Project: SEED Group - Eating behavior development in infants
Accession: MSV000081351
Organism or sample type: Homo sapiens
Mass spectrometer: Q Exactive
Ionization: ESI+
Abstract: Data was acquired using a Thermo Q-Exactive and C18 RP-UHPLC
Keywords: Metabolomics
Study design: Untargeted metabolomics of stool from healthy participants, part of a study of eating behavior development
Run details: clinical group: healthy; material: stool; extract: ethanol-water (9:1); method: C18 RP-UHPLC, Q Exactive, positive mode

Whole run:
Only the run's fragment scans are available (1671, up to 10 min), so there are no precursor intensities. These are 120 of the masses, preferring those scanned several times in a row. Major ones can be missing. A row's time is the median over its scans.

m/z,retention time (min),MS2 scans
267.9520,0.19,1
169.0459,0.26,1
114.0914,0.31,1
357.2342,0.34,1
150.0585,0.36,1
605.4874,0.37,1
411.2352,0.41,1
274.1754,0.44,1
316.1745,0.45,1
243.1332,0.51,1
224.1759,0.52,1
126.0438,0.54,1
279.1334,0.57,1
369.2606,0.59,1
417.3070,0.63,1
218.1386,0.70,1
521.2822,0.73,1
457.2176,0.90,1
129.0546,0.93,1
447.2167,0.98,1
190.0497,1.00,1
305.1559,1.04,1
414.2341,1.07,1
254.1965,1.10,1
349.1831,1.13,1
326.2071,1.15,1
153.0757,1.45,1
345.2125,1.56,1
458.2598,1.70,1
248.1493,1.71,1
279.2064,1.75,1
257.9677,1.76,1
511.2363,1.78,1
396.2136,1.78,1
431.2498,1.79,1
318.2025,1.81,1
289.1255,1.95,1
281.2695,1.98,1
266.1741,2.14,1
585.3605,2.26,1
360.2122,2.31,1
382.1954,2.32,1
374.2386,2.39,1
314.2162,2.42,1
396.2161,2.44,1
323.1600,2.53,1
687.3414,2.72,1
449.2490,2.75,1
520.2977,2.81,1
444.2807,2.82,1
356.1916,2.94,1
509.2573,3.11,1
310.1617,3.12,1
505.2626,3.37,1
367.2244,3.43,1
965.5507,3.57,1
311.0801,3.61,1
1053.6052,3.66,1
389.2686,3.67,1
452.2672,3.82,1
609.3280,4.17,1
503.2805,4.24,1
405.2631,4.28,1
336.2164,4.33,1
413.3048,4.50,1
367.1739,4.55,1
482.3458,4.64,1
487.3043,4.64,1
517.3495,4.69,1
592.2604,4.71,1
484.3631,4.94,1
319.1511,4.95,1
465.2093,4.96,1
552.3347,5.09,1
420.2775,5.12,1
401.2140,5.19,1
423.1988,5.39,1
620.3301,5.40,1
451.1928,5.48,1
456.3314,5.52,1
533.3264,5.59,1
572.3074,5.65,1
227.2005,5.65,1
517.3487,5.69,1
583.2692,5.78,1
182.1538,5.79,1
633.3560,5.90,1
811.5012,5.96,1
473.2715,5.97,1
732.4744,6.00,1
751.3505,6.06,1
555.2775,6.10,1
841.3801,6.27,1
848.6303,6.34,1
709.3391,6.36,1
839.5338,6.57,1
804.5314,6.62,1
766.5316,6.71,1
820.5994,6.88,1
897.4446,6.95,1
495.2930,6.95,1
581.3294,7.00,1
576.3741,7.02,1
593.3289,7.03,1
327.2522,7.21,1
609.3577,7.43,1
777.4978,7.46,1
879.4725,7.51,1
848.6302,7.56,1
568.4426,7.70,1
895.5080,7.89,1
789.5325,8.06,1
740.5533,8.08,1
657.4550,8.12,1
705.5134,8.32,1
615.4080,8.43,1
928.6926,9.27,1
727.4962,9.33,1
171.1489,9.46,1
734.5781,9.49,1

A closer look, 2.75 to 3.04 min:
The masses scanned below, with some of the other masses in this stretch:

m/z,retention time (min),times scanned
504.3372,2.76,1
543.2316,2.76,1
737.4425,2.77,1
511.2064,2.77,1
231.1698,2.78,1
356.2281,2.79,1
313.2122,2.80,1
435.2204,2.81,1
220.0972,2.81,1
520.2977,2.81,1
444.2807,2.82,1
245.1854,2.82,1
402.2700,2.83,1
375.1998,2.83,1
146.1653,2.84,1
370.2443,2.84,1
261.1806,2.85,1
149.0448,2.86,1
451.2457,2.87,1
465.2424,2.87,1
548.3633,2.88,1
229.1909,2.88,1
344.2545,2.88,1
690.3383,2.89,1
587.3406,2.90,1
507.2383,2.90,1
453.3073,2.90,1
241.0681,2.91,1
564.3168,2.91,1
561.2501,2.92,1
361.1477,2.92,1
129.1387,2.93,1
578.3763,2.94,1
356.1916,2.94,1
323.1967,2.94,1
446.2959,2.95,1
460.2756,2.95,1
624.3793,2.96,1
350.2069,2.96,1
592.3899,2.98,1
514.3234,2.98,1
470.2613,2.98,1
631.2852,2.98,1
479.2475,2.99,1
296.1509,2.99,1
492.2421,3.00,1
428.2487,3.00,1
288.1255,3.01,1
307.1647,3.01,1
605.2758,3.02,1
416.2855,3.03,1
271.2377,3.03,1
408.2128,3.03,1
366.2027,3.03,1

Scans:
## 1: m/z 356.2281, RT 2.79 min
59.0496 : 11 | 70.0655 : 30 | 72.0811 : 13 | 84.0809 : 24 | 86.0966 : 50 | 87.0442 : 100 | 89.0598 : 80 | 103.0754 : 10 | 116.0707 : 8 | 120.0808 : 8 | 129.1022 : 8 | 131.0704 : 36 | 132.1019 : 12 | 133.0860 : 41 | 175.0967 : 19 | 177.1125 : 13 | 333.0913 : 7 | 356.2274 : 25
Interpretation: Tentative composition C15H34NO8+. (p = 0.59).
Peaks: 59.0496 C3H7O+; 87.0442 C4H7O2+; 89.0598 C4H9O2+; 103.0754 C5H11O2+; 131.0704 C6H11O3+; 175.0967 C8H15O4+; 177.1125 C8H17O4+; 356.2274 C15H34NO8+ (precursor)

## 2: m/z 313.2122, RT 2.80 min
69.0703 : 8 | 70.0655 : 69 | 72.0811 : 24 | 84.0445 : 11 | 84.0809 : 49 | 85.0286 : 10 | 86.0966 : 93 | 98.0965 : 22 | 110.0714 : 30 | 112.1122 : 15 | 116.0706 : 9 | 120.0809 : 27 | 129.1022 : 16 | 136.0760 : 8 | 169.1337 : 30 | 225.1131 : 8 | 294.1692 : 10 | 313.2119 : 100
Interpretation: Tentative composition C16H29N2O4+. (p = 0.78).
Peaks: 69.0703 C5H9+; 70.0655 C4H8N+; 72.0811 C4H10N+; 84.0445 C4H6NO+; 84.0809 C5H10N+; 85.0286 C4H5O2+; 86.0966 C5H12N+; 98.0965 C6H12N+; 112.1122 C7H14N+; 116.0706 C5H10NO2+; 120.0809 C8H10N+; 129.1022 C6H13N2O+; 136.0760 C8H10NO+; 169.1337 C9H17N2O+; 225.1131 C12H17O4+; 313.2119 C16H29N2O4+ (precursor)

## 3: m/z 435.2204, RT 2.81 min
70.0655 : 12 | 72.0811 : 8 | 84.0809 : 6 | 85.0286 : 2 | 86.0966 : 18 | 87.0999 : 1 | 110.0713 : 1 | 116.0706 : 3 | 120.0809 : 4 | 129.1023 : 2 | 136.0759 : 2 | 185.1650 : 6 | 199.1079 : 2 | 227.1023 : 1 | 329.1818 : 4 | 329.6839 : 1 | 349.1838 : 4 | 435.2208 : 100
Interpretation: By mass alone: 136.0759 C8H10NO+, 120.0809 C8H10N+, 116.0706 C5H10NO2+, 86.0966 C5H12N+, 85.0286 C4H5O2+, 84.0809 C5H10N+, 72.0811 C4H10N+, 70.0655 C4H8N+. Often a marker: 120.0809 (phenylalanine immonium), 86.0966 (leucine or isoleucine immonium), 84.0809 (lysine or pipecolate immonium); isomers are possible. No formula scored well. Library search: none.

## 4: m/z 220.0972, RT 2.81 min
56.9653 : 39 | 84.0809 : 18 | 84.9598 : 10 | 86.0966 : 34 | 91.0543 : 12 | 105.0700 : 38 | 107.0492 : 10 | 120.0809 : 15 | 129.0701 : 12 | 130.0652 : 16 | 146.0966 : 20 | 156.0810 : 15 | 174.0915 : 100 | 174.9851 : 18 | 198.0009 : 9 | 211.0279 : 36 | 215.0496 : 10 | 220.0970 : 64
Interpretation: Tentative composition C12H14NO3+. (p = 0.86).
Peaks: 84.0809 C5H10N+; 91.0543 C7H7+; 105.0700 C8H9+; 107.0492 C7H7O+; 120.0809 C8H10N+; 129.0701 C10H9+; 130.0652 C9H8N+; 146.0966 C10H12N+; 156.0810 C11H10N+; 174.0915 C11H12NO+; 220.0970 C12H14NO3+ (precursor)

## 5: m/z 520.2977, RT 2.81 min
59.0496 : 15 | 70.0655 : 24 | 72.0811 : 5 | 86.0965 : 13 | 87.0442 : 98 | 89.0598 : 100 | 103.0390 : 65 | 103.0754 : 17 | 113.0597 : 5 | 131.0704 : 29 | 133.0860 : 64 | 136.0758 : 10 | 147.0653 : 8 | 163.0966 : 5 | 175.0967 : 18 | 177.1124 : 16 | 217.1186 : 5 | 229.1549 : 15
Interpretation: Composition C21H46NO13+; not identified further. This scan alone may not settle the call. (p = 0.95).
Peaks: 59.0496 C3H7O+; 87.0442 C4H7O2+; 89.0598 C4H9O2+; 103.0390 C4H7O3+; 103.0754 C5H11O2+; 113.0597 C6H9O2+; 131.0704 C6H11O3+; 147.0653 C6H11O4+; 163.0966 C7H15O4+; 175.0967 C8H15O4+; 177.1124 C8H17O4+

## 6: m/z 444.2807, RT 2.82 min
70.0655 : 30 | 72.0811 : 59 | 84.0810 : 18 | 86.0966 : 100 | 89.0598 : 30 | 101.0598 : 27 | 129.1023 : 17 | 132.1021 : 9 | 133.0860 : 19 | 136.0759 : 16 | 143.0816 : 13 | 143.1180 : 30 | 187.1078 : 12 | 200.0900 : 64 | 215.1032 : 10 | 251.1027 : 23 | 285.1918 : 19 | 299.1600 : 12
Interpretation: Tentative composition C19H42NO10+. This scan alone may not settle the call. (p = 0.74).
Peaks: 89.0598 C4H9O2+; 101.0598 C5H9O2+

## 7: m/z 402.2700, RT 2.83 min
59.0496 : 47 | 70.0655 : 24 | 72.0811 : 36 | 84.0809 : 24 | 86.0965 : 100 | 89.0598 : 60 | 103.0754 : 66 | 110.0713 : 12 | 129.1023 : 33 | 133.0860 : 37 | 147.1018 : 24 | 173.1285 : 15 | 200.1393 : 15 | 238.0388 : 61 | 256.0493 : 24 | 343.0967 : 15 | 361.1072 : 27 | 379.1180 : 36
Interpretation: Tentative composition C17H40NO9+. This scan alone may not settle the call. (p = 0.88).
Peaks: 59.0496 C3H7O+; 89.0598 C4H9O2+; 103.0754 C5H11O2+; 147.1018 C7H15O3+

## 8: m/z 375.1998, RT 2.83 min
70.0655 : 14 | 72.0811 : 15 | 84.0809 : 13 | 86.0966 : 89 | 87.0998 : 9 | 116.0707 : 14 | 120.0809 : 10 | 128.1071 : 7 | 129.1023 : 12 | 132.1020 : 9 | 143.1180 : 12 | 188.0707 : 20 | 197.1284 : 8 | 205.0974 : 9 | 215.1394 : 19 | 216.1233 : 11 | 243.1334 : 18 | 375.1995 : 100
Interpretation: By mass alone: 120.0809 C8H10N+, 116.0707 C5H10NO2+, 86.0966 C5H12N+, 84.0809 C5H10N+, 72.0811 C4H10N+, 70.0655 C4H8N+. Often a marker: 86.0966 (leucine or isoleucine immonium), 70.0655 (proline immonium); isomers are possible. No formula scored well. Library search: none.

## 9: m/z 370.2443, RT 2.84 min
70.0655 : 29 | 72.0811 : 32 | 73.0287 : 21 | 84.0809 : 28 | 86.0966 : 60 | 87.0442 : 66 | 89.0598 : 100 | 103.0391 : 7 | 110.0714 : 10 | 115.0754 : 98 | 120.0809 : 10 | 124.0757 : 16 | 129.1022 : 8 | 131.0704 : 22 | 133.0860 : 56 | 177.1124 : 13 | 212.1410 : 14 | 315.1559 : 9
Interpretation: Composition C16H36NO8+; not identified further. This scan alone may not settle the call. (p = 0.93).
Peaks: 73.0287 C3H5O2+; 87.0442 C4H7O2+; 89.0598 C4H9O2+; 103.0391 C4H7O3+; 115.0754 C6H11O2+; 131.0704 C6H11O3+; 177.1124 C8H17O4+

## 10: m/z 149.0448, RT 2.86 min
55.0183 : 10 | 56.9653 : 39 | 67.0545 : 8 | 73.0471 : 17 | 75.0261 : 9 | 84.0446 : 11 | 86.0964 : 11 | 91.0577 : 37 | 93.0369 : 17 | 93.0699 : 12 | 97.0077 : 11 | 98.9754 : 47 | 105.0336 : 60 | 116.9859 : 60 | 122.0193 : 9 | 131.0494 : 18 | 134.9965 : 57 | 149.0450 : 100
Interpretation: By mass alone: 84.0446 C4H6NO+, 55.0183 C3H3O+. Often a marker: 84.0446 (glutamate or glutamine fragment); isomers are possible. No formula scored well. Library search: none.

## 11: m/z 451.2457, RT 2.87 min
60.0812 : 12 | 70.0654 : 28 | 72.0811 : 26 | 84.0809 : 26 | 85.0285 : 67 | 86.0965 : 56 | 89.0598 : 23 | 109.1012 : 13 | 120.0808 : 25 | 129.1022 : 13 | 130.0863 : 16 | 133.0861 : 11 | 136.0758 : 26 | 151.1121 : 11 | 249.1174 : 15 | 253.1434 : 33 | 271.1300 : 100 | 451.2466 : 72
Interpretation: Tentative composition C20H39N2O7S+. This ion alone may not settle the call. (p = 0.71).
Peaks: 60.0812 C3H10N+; 70.0654 C4H8N+; 72.0811 C4H10N+; 84.0809 C5H10N+; 85.0285 C4H5O2+; 86.0965 C5H12N+; 89.0598 C4H9O2+; 109.1012 C8H13+; 120.0808 C8H10N+; 129.1022 C6H13N2O+; 130.0863 C6H12NO2+; 136.0758 C8H10NO+; 151.1121 C10H15O+; 253.1434 C14H21O4+; 271.1300 C12H19N2O5+; 451.2466 C20H39N2O7S+ (precursor)

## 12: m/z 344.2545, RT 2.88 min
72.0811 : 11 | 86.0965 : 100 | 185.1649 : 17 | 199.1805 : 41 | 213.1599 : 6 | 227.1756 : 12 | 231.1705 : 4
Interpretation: Tentatively Val-Leu-Ile, CCC(C)C(NC(=O)C(CC(C)C)NC(=O)C(N)C(C)C)C(=O)O or a related isomer (C17H33N3O4, [M+H]+). (p = 0.51). Class: Polypeptides.
Peaks: 72.0811 C4H10N+; 86.0965 C5H12N+; 185.1649 C10H21N2O+; 199.1805 C11H23N2O+; 213.1599 C11H21N2O2+; 227.1756 C12H23N2O2+; 231.1705 C11H23N2O3+

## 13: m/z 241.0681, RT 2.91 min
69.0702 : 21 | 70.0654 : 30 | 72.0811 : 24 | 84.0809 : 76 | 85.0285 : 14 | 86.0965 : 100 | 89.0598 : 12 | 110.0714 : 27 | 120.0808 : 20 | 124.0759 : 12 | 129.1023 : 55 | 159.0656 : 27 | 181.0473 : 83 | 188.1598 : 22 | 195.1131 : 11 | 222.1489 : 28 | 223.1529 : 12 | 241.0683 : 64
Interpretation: Losses from the precursor: C2H4O2 to 181.0473. By mass alone: 120.0808 C8H10N+, 89.0598 C4H9O2+, 85.0285 C4H5O2+, 70.0654 C4H8N+, 69.0702 C5H9+. Often a marker: 120.0808 (phenylalanine immonium), 70.0654 (proline immonium); isomers are possible. No formula scored well. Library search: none.

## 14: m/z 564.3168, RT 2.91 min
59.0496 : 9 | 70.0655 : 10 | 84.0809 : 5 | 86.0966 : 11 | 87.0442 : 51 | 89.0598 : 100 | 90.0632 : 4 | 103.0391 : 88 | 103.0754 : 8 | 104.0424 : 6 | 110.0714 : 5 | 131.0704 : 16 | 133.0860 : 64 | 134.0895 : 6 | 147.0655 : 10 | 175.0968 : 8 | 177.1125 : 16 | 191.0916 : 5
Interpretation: Tentative formulas, best first: C30H46NO9+, score 0.59. Under C30H46NO9+: fragments: 191.0916 C8H15O5+, 177.1125 C8H17O4+, 175.0968 C8H15O4+, 147.0655 C6H11O4+, 131.0704 C6H11O3+, 103.0754 C5H11O2+, 103.0391 C4H7O3+, 89.0598 C4H9O2+, 87.0442 C4H7O2+, 59.0496 C3H7O+. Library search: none.

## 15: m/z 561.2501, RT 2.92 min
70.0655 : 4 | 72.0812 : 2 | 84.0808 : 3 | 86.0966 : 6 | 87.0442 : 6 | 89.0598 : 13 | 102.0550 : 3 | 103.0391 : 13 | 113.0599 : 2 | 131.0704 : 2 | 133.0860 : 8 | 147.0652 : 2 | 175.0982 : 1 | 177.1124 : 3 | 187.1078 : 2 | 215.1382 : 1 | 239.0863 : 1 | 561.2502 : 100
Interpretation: By mass alone: 113.0599 C6H9O2+, 103.0391 C4H7O3+, 102.0550 C4H8NO2+, 89.0598 C4H9O2+, 87.0442 C4H7O2+, 86.0966 C5H12N+, 84.0808 C5H10N+, 72.0812 C4H10N+, 70.0655 C4H8N+. Often a marker: 89.0598 (polyethylene glycol unit), 86.0966 (leucine or isoleucine immonium), 84.0808 (lysine or pipecolate immonium); isomers are possible. Tentative formulas, best first: C21H41N2O15+, score 0.39. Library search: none.

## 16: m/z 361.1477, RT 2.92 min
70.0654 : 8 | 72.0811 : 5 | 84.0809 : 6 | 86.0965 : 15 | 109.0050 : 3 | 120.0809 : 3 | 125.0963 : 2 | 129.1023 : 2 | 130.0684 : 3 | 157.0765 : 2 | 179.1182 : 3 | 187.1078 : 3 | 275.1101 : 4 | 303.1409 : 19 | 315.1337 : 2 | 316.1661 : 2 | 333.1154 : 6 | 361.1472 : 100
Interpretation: Losses from the precursor: C2H4 to 333.1154. By mass alone: 125.0963 C8H13O+, 120.0809 C8H10N+, 86.0965 C5H12N+, 84.0809 C5H10N+, 72.0811 C4H10N+, 70.0654 C4H8N+. Often a marker: 120.0809 (phenylalanine immonium), 86.0965 (leucine or isoleucine immonium), 84.0809 (lysine or pipecolate immonium); isomers are possible. No formula scored well. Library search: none.

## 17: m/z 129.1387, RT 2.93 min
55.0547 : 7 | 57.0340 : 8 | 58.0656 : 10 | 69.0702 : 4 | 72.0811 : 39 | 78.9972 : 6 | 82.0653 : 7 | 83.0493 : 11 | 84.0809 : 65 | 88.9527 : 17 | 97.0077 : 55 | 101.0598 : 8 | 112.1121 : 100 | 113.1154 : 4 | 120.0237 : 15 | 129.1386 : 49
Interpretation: C7H17N2+; most likely C7H16N2 as [M+H]+. No structure assigned. (p = 0.85).
Peaks: 55.0547 C4H7+; 58.0656 C3H8N+; 69.0702 C5H9+; 72.0811 C4H10N+; 84.0809 C5H10N+; 112.1121 C7H14N+; 129.1386 C7H17N2+ (precursor)

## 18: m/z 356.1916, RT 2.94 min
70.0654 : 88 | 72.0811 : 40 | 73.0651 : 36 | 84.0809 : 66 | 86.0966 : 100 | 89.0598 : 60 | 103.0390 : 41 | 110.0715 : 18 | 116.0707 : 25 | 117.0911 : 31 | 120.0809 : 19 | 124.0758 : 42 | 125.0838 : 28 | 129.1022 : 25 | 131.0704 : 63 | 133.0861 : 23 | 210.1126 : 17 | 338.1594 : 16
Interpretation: Tentative composition C14H30NO9+. This scan alone may not settle the call. (p = 0.58).
Peaks: 73.0651 C4H9O+; 89.0598 C4H9O2+; 103.0390 C4H7O3+; 117.0911 C6H13O2+; 131.0704 C6H11O3+; 210.1126 C11H16NO3+

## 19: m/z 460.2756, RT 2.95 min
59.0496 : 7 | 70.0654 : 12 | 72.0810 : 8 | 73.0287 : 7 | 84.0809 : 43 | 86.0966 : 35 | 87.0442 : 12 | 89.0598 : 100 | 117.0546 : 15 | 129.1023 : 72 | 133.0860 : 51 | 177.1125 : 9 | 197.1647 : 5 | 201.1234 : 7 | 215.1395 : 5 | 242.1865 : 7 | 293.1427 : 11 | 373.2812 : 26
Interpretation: Tentative composition C19H42NO11+. (p = 0.81).
Peaks: 59.0496 C3H7O+; 73.0287 C3H5O2+; 87.0442 C4H7O2+; 89.0598 C4H9O2+; 117.0546 C5H9O3+; 177.1125 C8H17O4+

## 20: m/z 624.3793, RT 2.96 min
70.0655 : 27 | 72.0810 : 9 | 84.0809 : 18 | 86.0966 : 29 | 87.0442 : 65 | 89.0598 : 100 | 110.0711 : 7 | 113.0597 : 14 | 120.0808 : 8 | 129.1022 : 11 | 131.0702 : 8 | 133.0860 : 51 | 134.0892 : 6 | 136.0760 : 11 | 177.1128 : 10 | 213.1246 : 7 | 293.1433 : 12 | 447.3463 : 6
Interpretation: By mass alone: 136.0760 C8H10NO+, 120.0808 C8H10N+, 89.0598 C4H9O2+, 87.0442 C4H7O2+, 86.0966 C5H12N+, 84.0809 C5H10N+, 72.0810 C4H10N+, 70.0655 C4H8N+. Often a marker: 89.0598 (polyethylene glycol unit), 86.0966 (leucine or isoleucine immonium), 84.0809 (lysine or pipecolate immonium); isomers are possible. No formula scored well. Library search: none.

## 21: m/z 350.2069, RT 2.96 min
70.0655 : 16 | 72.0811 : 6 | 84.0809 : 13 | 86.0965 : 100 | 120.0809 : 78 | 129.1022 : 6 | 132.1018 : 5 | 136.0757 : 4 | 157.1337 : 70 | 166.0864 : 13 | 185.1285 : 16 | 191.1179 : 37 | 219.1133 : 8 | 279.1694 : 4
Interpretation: C18H28N3O4+; most likely C18H27N3O4 as [M+H]+. No structure assigned. (p = 0.96).
Ranked candidates for C18H27N3O4 [M+H]+: Ala-Phe-Leu, CC(C)CC(NC(=O)C(Cc1ccccc1)NC(=O)C(C)N)C(=O)O: 0.16; Ala-Phe-Ile, CCC(C)C(NC(=O)C(Cc1ccccc1)NC(=O)C(C)N)C(=O)O: 0.12; other: 0.72
Peaks: 70.0655 C4H8N+; 72.0811 C4H10N+; 84.0809 C5H10N+; 86.0965 C5H12N+; 120.0809 C8H10N+; 129.1022 C6H13N2O+; 132.1018 C6H14NO2+; 136.0757 C8H10NO+; 157.1337 C8H17N2O+; 166.0864 C9H12NO2+; 185.1285 C9H17N2O2+; 191.1179 C11H15N2O+; 219.1133 C12H15N2O2+; 279.1694 C15H23N2O3+

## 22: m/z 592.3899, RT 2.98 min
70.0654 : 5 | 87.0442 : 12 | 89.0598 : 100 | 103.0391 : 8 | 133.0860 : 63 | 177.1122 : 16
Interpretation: C26H58NO13+; most likely C26H54O13 as [M+NH4]+. No structure assigned. (p = 0.76).
Ranked candidates for C26H54O13 [M+NH4]+: CCOCCOCCOCCOCCOCCOCCOCCOCCOCCOCCOCCOCCO: 0.43; OCCOCCOCCOCCOCCOCCCCOCCOCCOCCOCCOCCOCCO: 0.05; other: 0.52
Peaks: 87.0442 C4H7O2+; 89.0598 C4H9O2+; 103.0391 C4H7O3+; 177.1122 C8H17O4+

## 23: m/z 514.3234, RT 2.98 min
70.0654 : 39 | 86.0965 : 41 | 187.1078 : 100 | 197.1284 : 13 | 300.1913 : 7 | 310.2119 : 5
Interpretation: Tentative composition C24H44N5O7+. (p = 0.67).
Peaks: 70.0654 C4H8N+; 86.0965 C5H12N+; 187.1078 C8H15N2O3+; 197.1284 C10H17N2O2+; 300.1913 C14H26N3O4+; 310.2119 C16H28N3O3+

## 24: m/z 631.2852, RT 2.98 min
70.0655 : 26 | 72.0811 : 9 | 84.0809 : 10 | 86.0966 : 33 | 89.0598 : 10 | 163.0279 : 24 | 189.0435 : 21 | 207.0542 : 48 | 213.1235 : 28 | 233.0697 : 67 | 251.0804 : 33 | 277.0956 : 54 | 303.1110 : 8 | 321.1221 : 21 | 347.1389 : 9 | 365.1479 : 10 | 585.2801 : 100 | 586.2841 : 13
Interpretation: Losses from the precursor: CH2O2 to 585.2801. By mass alone: 89.0598 C4H9O2+, 86.0966 C5H12N+, 84.0809 C5H10N+, 72.0811 C4H10N+, 70.0655 C4H8N+. Often a marker: 86.0966 (leucine or isoleucine immonium), 70.0655 (proline immonium); isomers are possible. No formula scored well. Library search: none.

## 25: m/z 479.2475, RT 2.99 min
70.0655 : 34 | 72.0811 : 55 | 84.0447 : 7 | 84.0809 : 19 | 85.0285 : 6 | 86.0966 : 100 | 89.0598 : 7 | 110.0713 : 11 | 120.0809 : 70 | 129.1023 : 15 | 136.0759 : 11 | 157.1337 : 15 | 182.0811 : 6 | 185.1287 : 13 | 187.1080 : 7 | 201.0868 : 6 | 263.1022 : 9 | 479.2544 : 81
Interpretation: By mass alone: 120.0809 C8H10N+, 89.0598 C4H9O2+, 86.0966 C5H12N+, 85.0285 C4H5O2+, 84.0809 C5H10N+, 84.0447 C4H6NO+, 72.0811 C4H10N+, 70.0655 C4H8N+. Often a marker: 120.0809 (phenylalanine immonium), 86.0966 (leucine or isoleucine immonium), 84.0809 (lysine or pipecolate immonium); isomers are possible. No formula scored well. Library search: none.

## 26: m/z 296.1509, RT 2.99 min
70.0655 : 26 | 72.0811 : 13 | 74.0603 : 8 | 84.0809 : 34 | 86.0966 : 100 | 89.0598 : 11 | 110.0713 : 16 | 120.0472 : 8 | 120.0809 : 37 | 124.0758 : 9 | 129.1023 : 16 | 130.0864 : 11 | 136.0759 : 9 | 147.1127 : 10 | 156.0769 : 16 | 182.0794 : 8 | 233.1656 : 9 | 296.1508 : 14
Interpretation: By mass alone: 136.0759 C8H10NO+, 120.0809 C8H10N+, 89.0598 C4H9O2+, 86.0966 C5H12N+, 84.0809 C5H10N+, 74.0603 C3H8NO+, 72.0811 C4H10N+, 70.0655 C4H8N+. Often a marker: 120.0809 (phenylalanine immonium), 86.0966 (leucine or isoleucine immonium), 84.0809 (lysine or pipecolate immonium); isomers are possible. No formula scored well. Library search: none.

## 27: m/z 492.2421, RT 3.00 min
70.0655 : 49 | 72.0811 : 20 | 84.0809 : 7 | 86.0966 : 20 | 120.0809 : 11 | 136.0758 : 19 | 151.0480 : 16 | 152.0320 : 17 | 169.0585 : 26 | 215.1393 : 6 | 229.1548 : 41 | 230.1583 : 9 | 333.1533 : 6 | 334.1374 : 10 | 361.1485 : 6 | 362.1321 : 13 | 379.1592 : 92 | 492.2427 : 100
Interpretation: Tentative composition C23H34N5O7+. This scan alone may not settle the call. (p = 0.60).
Peaks: 70.0655 C4H8N+; 72.0811 C4H10N+; 84.0809 C5H10N+; 86.0966 C5H12N+; 120.0809 C8H10N+; 136.0758 C8H10NO+; 215.1393 C10H19N2O3+; 229.1548 C11H21N2O3+; 334.1374 C11H20N5O7+; 361.1485 C17H21N4O5+; 379.1592 C17H23N4O6+; 492.2427 C23H34N5O7+ (precursor)

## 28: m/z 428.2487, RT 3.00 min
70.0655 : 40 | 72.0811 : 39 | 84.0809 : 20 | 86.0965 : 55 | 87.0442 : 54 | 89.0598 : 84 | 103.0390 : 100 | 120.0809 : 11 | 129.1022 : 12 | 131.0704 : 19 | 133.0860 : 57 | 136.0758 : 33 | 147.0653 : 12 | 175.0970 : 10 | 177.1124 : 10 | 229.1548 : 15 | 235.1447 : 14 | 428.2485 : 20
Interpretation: Tentative composition C18H38NO10+. (p = 0.89).
Peaks: 87.0442 C4H7O2+; 89.0598 C4H9O2+; 103.0390 C4H7O3+; 131.0704 C6H11O3+; 147.0653 C6H11O4+; 175.0970 C8H15O4+; 177.1124 C8H17O4+; 428.2485 C18H38NO10+ (precursor)

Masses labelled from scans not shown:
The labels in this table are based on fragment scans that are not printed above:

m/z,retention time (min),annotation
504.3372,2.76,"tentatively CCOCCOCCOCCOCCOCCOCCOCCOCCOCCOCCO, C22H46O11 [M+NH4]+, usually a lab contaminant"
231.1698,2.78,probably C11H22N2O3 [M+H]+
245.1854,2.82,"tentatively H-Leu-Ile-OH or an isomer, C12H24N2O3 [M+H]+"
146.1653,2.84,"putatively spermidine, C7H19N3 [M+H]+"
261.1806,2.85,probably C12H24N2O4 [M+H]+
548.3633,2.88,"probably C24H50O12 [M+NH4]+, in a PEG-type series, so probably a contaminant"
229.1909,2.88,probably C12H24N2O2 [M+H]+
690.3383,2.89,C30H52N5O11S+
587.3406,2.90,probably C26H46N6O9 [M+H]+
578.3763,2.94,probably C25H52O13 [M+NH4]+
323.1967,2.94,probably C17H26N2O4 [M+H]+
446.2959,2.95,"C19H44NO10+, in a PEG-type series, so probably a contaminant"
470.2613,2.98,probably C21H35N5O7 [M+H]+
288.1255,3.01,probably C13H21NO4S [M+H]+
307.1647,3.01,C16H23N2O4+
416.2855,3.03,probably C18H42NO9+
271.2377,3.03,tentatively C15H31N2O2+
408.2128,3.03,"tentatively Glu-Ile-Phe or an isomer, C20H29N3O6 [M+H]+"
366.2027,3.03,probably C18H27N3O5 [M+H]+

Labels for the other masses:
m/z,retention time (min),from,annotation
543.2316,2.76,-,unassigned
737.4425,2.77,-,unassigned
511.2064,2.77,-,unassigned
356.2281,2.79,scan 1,tentatively C15H34NO8+
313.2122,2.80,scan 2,tentatively C16H29N2O4+
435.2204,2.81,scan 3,unassigned
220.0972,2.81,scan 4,tentatively C12H14NO3+
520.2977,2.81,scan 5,probably C21H46NO13+
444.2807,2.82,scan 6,tentatively C19H42NO10+
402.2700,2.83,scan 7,"tentatively C17H40NO9+, in a PEG-type series, so probably a contaminant"
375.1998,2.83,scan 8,unassigned
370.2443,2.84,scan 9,probably C16H36NO8+
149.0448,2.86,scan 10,unassigned
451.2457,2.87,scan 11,tentatively C20H39N2O7S+
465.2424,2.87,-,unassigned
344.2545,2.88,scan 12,"tentatively Val-Leu-Ile or an isomer, C17H33N3O4 [M+H]+"
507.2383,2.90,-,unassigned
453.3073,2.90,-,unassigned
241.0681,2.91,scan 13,unassigned
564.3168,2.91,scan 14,unassigned
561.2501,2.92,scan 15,unassigned
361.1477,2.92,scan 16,unassigned
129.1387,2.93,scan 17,probably C7H16N2 [M+H]+
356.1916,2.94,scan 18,tentatively C14H30NO9+
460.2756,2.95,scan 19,tentatively C19H42NO11+
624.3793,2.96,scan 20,unassigned
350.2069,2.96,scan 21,probably C18H27N3O4 [M+H]+
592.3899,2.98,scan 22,"probably C26H54O13 [M+NH4]+, in a PEG-type series, so probably a contaminant"
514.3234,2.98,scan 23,tentatively C24H44N5O7+
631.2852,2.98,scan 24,unassigned
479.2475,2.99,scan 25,unassigned
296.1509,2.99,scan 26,unassigned
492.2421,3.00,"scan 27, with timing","tentatively C23H34N5O7+, though it may just be [M+Na]+ of the molecule that gives 470.2613 (C21H35N5O7)"
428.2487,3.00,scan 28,tentatively C18H38NO10+
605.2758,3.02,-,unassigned